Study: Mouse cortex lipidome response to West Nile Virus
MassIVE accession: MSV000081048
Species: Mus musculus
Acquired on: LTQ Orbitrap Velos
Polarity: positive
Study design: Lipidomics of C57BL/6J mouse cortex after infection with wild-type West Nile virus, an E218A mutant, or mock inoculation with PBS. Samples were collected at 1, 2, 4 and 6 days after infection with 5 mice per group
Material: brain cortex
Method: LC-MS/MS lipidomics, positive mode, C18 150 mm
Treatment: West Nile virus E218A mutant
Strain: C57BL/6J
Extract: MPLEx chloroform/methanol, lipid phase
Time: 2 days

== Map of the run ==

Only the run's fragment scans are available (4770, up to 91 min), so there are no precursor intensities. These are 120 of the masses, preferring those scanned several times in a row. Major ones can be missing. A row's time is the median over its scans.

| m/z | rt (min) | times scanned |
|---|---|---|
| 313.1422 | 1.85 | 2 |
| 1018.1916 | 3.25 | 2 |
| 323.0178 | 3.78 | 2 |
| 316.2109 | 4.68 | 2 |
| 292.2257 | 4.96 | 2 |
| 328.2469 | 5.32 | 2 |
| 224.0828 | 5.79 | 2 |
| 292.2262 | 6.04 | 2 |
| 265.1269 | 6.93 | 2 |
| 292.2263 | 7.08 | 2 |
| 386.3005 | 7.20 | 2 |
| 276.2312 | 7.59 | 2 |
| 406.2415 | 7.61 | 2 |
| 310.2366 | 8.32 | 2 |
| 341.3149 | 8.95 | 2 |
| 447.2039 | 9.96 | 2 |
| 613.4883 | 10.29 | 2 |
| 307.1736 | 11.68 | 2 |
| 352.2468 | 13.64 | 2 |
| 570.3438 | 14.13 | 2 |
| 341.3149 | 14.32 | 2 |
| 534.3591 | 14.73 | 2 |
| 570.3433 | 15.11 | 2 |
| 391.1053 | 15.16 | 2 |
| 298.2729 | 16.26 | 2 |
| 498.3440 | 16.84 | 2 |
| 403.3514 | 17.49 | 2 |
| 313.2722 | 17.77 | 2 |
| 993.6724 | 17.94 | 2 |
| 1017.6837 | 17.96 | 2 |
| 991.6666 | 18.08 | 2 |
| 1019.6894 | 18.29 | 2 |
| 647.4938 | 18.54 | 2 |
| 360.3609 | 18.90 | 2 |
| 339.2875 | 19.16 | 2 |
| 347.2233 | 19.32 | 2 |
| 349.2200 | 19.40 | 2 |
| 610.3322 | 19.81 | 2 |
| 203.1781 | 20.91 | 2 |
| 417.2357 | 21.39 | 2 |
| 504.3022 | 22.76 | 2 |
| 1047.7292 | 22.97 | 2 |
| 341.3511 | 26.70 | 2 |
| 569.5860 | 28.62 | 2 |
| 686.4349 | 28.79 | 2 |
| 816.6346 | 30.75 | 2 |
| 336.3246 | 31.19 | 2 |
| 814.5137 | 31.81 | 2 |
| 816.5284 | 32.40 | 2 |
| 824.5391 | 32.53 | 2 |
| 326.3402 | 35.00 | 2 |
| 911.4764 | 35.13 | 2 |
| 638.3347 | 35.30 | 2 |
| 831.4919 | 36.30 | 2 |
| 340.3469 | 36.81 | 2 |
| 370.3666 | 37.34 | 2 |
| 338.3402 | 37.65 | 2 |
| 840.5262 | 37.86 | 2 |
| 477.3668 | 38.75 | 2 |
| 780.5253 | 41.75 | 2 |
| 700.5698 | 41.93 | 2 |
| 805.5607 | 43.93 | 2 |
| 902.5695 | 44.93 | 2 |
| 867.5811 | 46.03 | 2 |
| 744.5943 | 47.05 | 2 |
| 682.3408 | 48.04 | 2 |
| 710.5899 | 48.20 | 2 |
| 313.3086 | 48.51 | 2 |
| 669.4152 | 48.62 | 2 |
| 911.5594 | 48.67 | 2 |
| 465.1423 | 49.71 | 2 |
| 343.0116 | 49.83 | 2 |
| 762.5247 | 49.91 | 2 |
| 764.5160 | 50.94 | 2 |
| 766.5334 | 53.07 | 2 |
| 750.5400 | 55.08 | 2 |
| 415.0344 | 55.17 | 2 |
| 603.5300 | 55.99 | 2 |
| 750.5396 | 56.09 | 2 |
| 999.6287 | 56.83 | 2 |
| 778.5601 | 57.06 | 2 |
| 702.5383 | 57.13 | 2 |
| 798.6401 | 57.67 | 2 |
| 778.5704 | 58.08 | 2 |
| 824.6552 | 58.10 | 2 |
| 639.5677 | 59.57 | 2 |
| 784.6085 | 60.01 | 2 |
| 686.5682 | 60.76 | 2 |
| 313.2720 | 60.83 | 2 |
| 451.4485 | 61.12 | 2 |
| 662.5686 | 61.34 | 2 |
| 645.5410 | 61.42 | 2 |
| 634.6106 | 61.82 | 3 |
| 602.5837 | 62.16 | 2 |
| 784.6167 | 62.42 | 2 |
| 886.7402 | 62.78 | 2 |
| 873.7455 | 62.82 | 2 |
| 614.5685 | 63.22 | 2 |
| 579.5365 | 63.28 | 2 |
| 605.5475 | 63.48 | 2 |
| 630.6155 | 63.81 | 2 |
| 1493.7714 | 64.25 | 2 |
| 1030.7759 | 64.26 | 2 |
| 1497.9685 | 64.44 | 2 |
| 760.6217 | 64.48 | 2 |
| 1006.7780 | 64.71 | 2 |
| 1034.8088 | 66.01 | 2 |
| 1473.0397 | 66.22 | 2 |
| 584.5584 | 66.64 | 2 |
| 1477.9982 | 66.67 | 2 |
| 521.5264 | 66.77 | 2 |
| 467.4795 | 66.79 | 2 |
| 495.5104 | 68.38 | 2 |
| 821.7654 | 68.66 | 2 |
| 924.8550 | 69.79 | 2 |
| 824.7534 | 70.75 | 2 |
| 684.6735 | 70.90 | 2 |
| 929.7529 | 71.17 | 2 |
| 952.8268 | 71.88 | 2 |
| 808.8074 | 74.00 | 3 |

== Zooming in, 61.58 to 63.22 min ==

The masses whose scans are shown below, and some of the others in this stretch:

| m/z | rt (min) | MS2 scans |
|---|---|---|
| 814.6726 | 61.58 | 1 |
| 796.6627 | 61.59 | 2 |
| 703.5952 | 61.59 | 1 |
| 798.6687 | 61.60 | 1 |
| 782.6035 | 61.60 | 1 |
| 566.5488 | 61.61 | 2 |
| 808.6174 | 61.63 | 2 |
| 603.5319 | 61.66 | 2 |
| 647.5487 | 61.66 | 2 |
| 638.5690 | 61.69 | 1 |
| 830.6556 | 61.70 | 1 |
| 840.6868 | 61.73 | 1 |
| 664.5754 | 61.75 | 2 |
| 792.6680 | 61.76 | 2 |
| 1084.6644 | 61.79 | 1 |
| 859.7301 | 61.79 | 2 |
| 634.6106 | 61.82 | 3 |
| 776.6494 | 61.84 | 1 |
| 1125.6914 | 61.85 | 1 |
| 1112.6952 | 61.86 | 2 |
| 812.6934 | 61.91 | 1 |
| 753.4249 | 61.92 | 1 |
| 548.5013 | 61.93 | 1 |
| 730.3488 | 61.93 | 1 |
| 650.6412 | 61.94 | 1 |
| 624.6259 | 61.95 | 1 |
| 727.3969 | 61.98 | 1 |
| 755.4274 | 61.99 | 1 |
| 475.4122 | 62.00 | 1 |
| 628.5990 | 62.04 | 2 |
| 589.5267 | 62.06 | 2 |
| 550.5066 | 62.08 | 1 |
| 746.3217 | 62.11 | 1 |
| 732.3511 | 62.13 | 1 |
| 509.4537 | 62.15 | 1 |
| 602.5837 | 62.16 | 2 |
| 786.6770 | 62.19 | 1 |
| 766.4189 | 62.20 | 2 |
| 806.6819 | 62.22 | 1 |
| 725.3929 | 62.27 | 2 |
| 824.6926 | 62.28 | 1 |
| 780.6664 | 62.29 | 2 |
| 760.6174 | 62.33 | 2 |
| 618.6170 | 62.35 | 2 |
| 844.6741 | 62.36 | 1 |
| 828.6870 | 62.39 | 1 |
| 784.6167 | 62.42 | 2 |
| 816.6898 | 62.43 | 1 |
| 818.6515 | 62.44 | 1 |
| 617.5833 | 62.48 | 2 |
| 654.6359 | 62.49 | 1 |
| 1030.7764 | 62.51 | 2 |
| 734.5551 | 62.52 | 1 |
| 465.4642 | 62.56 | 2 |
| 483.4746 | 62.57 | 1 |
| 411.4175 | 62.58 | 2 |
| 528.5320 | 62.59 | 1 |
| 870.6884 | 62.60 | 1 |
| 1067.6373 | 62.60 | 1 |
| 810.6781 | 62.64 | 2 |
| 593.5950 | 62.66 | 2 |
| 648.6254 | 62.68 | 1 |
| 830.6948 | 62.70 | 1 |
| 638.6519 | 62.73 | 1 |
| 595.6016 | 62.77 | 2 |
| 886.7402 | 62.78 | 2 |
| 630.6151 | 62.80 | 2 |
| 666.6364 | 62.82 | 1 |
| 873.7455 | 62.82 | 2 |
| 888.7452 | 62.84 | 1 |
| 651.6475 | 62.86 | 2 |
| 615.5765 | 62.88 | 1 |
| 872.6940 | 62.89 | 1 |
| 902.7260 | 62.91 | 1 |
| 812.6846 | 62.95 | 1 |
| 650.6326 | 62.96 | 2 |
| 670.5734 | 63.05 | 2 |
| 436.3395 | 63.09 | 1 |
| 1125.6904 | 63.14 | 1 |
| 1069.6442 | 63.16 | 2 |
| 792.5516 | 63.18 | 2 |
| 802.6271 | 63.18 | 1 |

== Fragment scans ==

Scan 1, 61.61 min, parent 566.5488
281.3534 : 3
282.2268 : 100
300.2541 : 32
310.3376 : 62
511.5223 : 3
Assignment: Ion formula C36H72NO3+; adduct and structure open. This scan alone may not settle the call. Much of the strong signal is not assigned to this ion.

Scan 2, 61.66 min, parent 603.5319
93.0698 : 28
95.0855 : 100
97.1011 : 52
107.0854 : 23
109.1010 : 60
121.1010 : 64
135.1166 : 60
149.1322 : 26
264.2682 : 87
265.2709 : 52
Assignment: Ion formula probably C39H71O4+. This scan alone may not settle the call. Confidence 0.79.
Peak assignments:
  93.0698 C7H9+
  95.0855 C7H11+
  97.1011 C7H13+
  107.0854 C8H11+
  109.1010 C8H13+
  121.1010 C9H13+
  135.1166 C10H15+
  149.1322 C11H17+

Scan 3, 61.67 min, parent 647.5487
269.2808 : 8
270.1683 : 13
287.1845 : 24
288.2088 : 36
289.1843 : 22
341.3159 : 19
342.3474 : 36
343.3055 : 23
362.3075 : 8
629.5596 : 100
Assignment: Ion formula probably C41H73O5+. The selected precursor is its M+2 isotope peak.

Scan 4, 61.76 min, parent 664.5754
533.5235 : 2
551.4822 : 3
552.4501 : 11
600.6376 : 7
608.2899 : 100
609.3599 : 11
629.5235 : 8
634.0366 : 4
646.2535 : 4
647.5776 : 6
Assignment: Ion formula probably C41H76NO5+. The selected precursor is its M+2 isotope peak.

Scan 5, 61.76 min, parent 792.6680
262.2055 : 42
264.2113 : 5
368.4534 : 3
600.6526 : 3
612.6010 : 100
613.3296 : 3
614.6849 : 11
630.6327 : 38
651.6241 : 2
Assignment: A weak lead: HexCer 42:2;O2, C48H91NO8, [M+H-H2O]+. Confidence 0.61.

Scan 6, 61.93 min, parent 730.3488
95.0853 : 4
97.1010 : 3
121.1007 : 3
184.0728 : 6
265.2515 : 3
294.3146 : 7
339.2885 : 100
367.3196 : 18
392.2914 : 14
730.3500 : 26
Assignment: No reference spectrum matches. Ranked ion formulas (unconfirmed): C31H56NO18+, score 0.12.

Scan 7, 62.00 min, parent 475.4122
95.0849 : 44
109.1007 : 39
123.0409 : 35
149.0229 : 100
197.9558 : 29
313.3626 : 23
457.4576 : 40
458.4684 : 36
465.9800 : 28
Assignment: Ion formula probably C31H55O3+.

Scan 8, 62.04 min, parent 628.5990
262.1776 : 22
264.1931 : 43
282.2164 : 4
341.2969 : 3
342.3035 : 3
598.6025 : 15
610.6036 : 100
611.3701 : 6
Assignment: Ion formula C42H78NO2+; adduct and structure open. This scan alone may not settle the call. Much of the strong signal is not assigned to this ion.

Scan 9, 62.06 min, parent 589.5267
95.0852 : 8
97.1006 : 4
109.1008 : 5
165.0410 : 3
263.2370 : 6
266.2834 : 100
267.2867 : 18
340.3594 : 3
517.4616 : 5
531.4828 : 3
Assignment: Ion formula probably C37H69N2O3+. This ion alone may not settle the call. Confidence 0.51.
Peak assignments:
  95.0852 C7H11+
  109.1008 C8H13+
  263.2370 C18H31O+
  266.2834 C18H36N+
  517.4616 C34H61O3+ (C3H8N2 lost)

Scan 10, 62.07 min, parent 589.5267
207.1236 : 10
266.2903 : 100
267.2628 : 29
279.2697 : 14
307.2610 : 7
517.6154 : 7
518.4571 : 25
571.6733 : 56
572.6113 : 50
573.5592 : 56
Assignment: Ion formula probably C37H69N2O3+. This ion alone may not settle the call.

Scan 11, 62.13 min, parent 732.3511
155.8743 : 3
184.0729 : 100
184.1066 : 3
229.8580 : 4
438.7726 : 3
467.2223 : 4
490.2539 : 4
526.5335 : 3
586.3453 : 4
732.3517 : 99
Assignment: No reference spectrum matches. Ranked ion formulas (unconfirmed): C45H50NO8+, score 0.30; C36H55NNaO13+, score 0.15.

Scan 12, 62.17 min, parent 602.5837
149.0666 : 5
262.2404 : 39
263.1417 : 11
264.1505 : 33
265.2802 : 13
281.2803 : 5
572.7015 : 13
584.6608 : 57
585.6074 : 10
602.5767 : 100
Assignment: Ion formula C40H76NO2+; adduct and structure open. This scan alone may not settle the call.

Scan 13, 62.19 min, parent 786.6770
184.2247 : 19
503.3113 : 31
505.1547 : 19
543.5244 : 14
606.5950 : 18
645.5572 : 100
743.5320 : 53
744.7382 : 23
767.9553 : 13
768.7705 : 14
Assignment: Ion formula probably C46H92NO8+. This scan alone may not settle the call.

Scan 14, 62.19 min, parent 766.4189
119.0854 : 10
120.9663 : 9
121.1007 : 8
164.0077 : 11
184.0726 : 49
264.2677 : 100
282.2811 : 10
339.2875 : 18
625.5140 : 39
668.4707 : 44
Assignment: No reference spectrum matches. No confident formula. Low-mass fragments fit 121.1007 C9H13+, 119.0854 C9H11+.

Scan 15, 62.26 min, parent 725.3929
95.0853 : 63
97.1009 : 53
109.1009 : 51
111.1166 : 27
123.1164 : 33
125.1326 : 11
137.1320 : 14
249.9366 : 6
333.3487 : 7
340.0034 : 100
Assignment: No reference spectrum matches. No confident formula. Low-mass fragments fit 137.1320 C10H17+, 125.1326 C9H17+, 123.1164 C9H15+, 111.1166 C8H15+, 109.1009 C8H13+, 97.1009 C7H13+, 95.0853 C7H11+.

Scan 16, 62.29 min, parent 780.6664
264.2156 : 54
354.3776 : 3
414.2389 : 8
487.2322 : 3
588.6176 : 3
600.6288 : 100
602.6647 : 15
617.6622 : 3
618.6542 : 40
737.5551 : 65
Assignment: Ion formula C47H90NO7+; adduct and structure open. This scan alone may not settle the call.

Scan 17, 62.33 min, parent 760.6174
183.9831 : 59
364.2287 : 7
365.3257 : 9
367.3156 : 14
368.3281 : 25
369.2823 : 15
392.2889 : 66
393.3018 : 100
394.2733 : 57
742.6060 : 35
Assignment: Ion formula probably C43H87NO7P+. This scan alone may not settle the call.

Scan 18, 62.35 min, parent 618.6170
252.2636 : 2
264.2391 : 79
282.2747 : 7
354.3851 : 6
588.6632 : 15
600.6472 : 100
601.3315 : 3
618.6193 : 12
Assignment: Ion formula C41H80NO2+; adduct and structure open. This scan alone may not settle the call. Much of the strong signal is not assigned to this ion.

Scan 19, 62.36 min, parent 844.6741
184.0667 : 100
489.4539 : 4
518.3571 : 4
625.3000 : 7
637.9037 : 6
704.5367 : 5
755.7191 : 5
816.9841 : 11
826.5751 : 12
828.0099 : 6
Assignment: Ion formula probably C48H95NO8P+. This scan alone may not settle the call.

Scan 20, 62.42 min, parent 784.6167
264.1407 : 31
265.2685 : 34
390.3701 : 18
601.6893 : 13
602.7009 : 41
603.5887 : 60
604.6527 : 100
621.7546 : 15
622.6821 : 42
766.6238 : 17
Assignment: Ion formula C45H87NO7P+; adduct and structure open. This scan alone may not settle the call.

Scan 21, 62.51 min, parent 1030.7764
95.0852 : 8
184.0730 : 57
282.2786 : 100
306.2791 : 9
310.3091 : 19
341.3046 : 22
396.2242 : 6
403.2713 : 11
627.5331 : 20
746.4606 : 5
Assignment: C61H109NO9P+; most likely C61H108NO9P as [M+H]+. No structure assigned. Confidence 0.71.
Possible structures for C61H108NO9P [M+H]+ (probability):
  CCC=CCC=CCC=CCC=CCC=CCC=CCCC(=O)OCC(COP(=O)(O)OCCNC(=O)CCCCCCCCCCCCCCC)OC(=O)CCCCCCCCCCCCCCCCC: 0.10
  CCC=CCC=CCC=CCC=CCC=CCC=CCCC(=O)OC(COC(=O)CCCCCCCCCCCCCCCCC)COP(=O)(O)OCCNC(=O)CCCCCCCCCCCCCCC: 0.09
  CCCCCC=CCC=CCC=CCC=CCC=CCCC(=O)OC(COC(=O)CCCCCCCCCC=CCCCCCC)COP(=O)(O)OCCNC(=O)CCCCCCCCCCCCCCC: 0.05
  CCCCCC=CCC=CCC=CCC=CCC=CCCC(=O)OCC(COP(=O)(O)OCCNC(=O)CCCCCCCCCCCCCCC)OC(=O)CCCCCCCCCC=CCCCCCC: 0.04
  CCCCCC=CCC=CCC=CCC=CCC=CCCC(=O)OCC(COP(=O)(O)OCCNC(=O)CCCCCCCCCCCCCCC)OC(=O)CCCCCCCC=CCCCCCCCC: 0.04
  other: 0.68
Peak assignments:
  95.0852 C7H11+
  184.0730 C5H15NO4P+
  282.2786 C18H36NO+
  306.2791 C20H36NO+
  310.3091 C20H40NO+
  341.3046 C21H41O3+
  403.2713 C24H37NO4+•
  627.5331 C41H71O4+

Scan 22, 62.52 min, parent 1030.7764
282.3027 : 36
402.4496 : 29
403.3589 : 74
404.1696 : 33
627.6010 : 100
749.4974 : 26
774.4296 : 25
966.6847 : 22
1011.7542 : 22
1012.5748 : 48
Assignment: Ion formula probably C61H109NO9P+. This scan alone may not settle the call.

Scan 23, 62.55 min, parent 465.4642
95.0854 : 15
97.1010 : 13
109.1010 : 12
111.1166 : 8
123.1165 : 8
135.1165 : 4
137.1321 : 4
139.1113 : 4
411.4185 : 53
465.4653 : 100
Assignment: Ion formula probably C31H61O2+. This ion alone may not settle the call. Confidence 0.76.
Peak assignments:
  95.0854 C7H11+
  97.1010 C7H13+
  109.1010 C8H13+
  111.1166 C8H15+
  123.1165 C9H15+
  135.1165 C10H15+
  137.1321 C10H17+
  139.1113 C9H15O+
  411.4185 C27H55O2+ (C4H6 lost)
  465.4653 C31H61O2+ (precursor)

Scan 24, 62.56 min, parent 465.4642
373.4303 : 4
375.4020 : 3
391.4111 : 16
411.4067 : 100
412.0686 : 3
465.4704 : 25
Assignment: Ion formula probably C31H61O2+. This ion alone may not settle the call. Much of the strong signal is not assigned to this ion.

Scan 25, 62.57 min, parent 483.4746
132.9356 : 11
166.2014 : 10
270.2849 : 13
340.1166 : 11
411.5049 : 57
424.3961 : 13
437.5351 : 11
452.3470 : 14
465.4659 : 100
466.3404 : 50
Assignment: Ion formula probably C31H63O3+.

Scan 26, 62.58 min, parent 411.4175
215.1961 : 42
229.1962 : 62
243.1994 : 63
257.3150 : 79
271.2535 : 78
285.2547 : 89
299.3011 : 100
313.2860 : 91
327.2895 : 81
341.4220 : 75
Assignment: Ion formula probably C27H55O2+. This scan alone may not settle the call. Much of the strong signal is not assigned to this ion.

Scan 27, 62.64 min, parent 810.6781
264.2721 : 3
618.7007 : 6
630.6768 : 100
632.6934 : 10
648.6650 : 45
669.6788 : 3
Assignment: Ion formula C48H92NO8+; adduct and structure open. This scan alone may not settle the call.

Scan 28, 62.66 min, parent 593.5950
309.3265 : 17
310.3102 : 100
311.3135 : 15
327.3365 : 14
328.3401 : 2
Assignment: Likely CCCCCCCCCCCCCCCCCC(=O)NCCNC(=O)CCCCCCCCCCCCCCCCC or a close isomer (C38H76N2O2, [M+H]+). Confidence 0.75.
Peak assignments:
  309.3265 C20H41N2+
  310.3102 C20H40NO+
  327.3365 C20H43N2O+

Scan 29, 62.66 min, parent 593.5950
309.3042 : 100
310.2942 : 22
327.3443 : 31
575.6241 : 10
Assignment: Ion formula C38H77N2O2+; adduct and structure open. This scan alone may not settle the call.

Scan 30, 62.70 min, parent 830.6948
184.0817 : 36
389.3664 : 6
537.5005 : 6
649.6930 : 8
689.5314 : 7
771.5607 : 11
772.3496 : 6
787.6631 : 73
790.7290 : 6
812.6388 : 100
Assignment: Ion formula probably C48H97NO7P+. This scan alone may not settle the call.

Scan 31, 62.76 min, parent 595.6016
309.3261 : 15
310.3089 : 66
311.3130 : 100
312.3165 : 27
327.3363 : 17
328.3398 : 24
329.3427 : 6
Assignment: Ion formula probably C38H77N2O2+. The selected precursor is its M+2 isotope peak.

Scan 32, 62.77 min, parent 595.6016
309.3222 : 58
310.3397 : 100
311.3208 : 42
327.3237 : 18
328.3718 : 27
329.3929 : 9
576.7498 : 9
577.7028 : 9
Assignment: Ion formula probably C38H77N2O2+. The selected precursor is its M+2 isotope peak.

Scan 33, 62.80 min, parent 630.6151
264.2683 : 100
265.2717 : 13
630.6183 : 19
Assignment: C42H80NO2+; most likely C42H81NO3 as [M+H-H2O]+. No structure assigned. Confidence 0.84. Likely class: Sphingolipids.
Peak assignments:
  264.2683 C18H34N+
  630.6183 C42H80NO2+ (precursor)

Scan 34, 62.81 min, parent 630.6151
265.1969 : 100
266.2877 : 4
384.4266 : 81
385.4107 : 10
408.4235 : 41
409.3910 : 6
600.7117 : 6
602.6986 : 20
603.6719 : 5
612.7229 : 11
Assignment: Ion formula probably C42H80NO2+. This scan alone may not settle the call.

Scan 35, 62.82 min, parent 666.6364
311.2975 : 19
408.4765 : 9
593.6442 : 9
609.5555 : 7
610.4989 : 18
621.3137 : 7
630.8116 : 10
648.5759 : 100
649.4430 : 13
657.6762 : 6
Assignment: Ion formula probably C42H84NO4+. Much of the strong signal is not assigned to this ion.

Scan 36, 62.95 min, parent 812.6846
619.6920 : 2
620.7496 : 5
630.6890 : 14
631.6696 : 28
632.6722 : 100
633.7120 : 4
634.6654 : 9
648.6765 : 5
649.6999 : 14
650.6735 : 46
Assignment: Ion formula probably C48H95NO6P+. This ion alone may not settle the call. Confidence 0.54.
Peak assignments:
  630.6890 C44H88N+
  632.6722 C43H86NO+

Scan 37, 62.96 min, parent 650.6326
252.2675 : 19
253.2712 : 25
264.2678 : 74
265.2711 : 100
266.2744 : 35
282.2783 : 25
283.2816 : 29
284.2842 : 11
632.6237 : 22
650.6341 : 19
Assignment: Likely inorganic or metal-containing ion. This scan alone may not settle the call. Confidence 0.78.

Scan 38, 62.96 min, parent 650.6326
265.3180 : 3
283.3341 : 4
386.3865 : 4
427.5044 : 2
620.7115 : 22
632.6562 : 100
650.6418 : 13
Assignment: Likely inorganic or metal-containing ion. This scan alone may not settle the call. Confidence 0.78.

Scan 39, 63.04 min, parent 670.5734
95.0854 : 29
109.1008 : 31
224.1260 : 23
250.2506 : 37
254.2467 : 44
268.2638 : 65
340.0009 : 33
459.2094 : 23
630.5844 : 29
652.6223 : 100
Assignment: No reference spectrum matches. No confident formula. Low-mass fragments fit 109.1008 C8H13+, 95.0854 C7H11+.

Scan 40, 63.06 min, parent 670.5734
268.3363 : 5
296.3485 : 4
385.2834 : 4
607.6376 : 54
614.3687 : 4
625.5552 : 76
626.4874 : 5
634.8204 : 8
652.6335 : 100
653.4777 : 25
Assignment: Ion formula probably C43H76NO4+.

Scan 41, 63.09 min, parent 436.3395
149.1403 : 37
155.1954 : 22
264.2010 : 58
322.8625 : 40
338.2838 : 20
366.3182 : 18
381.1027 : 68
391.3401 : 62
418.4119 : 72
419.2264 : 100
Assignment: Ion formula probably C26H46NO4+. This scan alone may not settle the call.

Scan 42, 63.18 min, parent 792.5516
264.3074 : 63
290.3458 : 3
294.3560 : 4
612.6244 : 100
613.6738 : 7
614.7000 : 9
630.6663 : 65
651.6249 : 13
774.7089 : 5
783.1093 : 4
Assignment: Ion formula probably C45H79NO8P+. This scan alone may not settle the call. Much of the strong signal is not assigned to this ion.

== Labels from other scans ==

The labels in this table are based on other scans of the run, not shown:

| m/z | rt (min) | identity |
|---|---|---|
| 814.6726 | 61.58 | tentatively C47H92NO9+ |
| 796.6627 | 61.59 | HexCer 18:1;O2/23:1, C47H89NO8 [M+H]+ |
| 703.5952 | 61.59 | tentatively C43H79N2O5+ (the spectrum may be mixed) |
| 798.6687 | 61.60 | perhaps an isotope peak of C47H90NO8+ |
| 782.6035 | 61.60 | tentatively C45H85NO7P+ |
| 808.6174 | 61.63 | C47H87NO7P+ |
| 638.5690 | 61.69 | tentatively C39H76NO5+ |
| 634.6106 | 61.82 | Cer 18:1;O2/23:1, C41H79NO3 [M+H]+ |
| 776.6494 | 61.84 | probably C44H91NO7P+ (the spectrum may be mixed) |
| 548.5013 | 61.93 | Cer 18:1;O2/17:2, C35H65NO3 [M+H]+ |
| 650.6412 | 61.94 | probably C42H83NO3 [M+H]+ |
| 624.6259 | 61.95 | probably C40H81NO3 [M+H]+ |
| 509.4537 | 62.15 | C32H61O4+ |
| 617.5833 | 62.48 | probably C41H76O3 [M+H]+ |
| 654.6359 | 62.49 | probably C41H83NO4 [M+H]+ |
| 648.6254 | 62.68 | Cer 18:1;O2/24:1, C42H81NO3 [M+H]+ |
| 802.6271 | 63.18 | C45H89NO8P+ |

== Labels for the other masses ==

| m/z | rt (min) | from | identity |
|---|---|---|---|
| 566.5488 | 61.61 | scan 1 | probably C36H72NO3+ (the spectrum may be mixed) |
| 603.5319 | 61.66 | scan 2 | tentatively C39H71O4+ |
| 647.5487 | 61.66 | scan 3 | perhaps an isotope peak of C41H73O5+ |
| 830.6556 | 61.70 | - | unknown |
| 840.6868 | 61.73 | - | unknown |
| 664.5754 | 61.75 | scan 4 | perhaps an isotope peak of C41H76NO5+ |
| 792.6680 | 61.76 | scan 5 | tentatively HexCer 42:2;O2, C48H91NO8 [M+H-H2O]+ |
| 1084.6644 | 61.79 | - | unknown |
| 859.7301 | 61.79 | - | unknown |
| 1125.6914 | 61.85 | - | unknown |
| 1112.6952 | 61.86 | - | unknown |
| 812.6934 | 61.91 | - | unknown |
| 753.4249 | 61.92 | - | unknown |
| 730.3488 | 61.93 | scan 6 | unknown |
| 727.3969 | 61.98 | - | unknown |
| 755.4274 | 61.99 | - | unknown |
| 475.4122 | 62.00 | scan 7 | tentatively C31H55O3+ |
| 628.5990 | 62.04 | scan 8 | probably C42H78NO2+ (the spectrum may be mixed) |
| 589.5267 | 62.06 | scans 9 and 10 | tentatively C37H69N2O3+ |
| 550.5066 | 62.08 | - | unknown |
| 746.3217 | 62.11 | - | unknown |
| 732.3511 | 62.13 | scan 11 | unknown |
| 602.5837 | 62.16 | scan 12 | probably C40H76NO2+ |
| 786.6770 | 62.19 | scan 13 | tentatively C46H92NO8+ |
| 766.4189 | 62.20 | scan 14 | unknown |
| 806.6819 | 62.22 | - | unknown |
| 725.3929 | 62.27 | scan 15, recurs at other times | unknown (perhaps background, or a peak's tail) |
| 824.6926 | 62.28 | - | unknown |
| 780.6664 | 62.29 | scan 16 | probably C47H90NO7+ |
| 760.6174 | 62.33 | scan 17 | tentatively C43H87NO7P+ |
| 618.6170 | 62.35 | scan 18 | probably C41H80NO2+ (the spectrum may be mixed) |
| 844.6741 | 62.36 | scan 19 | tentatively C48H95NO8P+ |
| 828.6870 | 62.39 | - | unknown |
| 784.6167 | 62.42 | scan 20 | probably C45H87NO7P+ |
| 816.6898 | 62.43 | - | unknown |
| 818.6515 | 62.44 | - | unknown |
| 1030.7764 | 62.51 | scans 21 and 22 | probably C61H108NO9P [M+H]+ |
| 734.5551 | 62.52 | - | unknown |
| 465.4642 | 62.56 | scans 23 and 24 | tentatively C31H61O2+ |
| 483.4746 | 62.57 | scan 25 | tentatively C31H63O3+ |
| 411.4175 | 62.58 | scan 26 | tentatively C27H55O2+ (the spectrum may be mixed) |
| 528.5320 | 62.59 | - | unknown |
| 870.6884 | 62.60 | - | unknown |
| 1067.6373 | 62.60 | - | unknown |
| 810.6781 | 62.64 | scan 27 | probably C48H92NO8+ |
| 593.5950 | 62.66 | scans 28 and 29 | likely CCCCCCCCCCCCCCCCCC(=O)NCCNC(=O)CCCCCCCCCCCCCCCCC or an isomer, C38H76N2O2 [M+H]+, usually a lab contaminant |
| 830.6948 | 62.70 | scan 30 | tentatively C48H97NO7P+ |
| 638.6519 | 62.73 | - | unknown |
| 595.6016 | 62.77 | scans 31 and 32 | perhaps an isotope peak of C38H77N2O2+ |
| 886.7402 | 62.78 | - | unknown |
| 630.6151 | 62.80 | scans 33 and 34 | probably C42H81NO3 [M+H-H2O]+ |
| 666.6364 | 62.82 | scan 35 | tentatively C42H84NO4+ (the spectrum may be mixed) |
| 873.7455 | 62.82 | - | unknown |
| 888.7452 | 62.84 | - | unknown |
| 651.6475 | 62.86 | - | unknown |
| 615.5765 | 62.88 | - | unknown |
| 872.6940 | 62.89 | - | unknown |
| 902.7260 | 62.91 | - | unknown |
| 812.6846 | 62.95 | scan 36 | tentatively C48H95NO6P+ |
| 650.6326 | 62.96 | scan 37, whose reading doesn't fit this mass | unknown |
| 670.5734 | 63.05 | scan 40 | tentatively C43H76NO4+ |
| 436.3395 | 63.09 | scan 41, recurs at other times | tentatively C26H46NO4+ (perhaps background, or a peak's tail) |
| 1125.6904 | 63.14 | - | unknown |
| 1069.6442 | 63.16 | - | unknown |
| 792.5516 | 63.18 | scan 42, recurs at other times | tentatively C45H79NO8P+ (the spectrum may be mixed) (perhaps background, or a peak's tail) |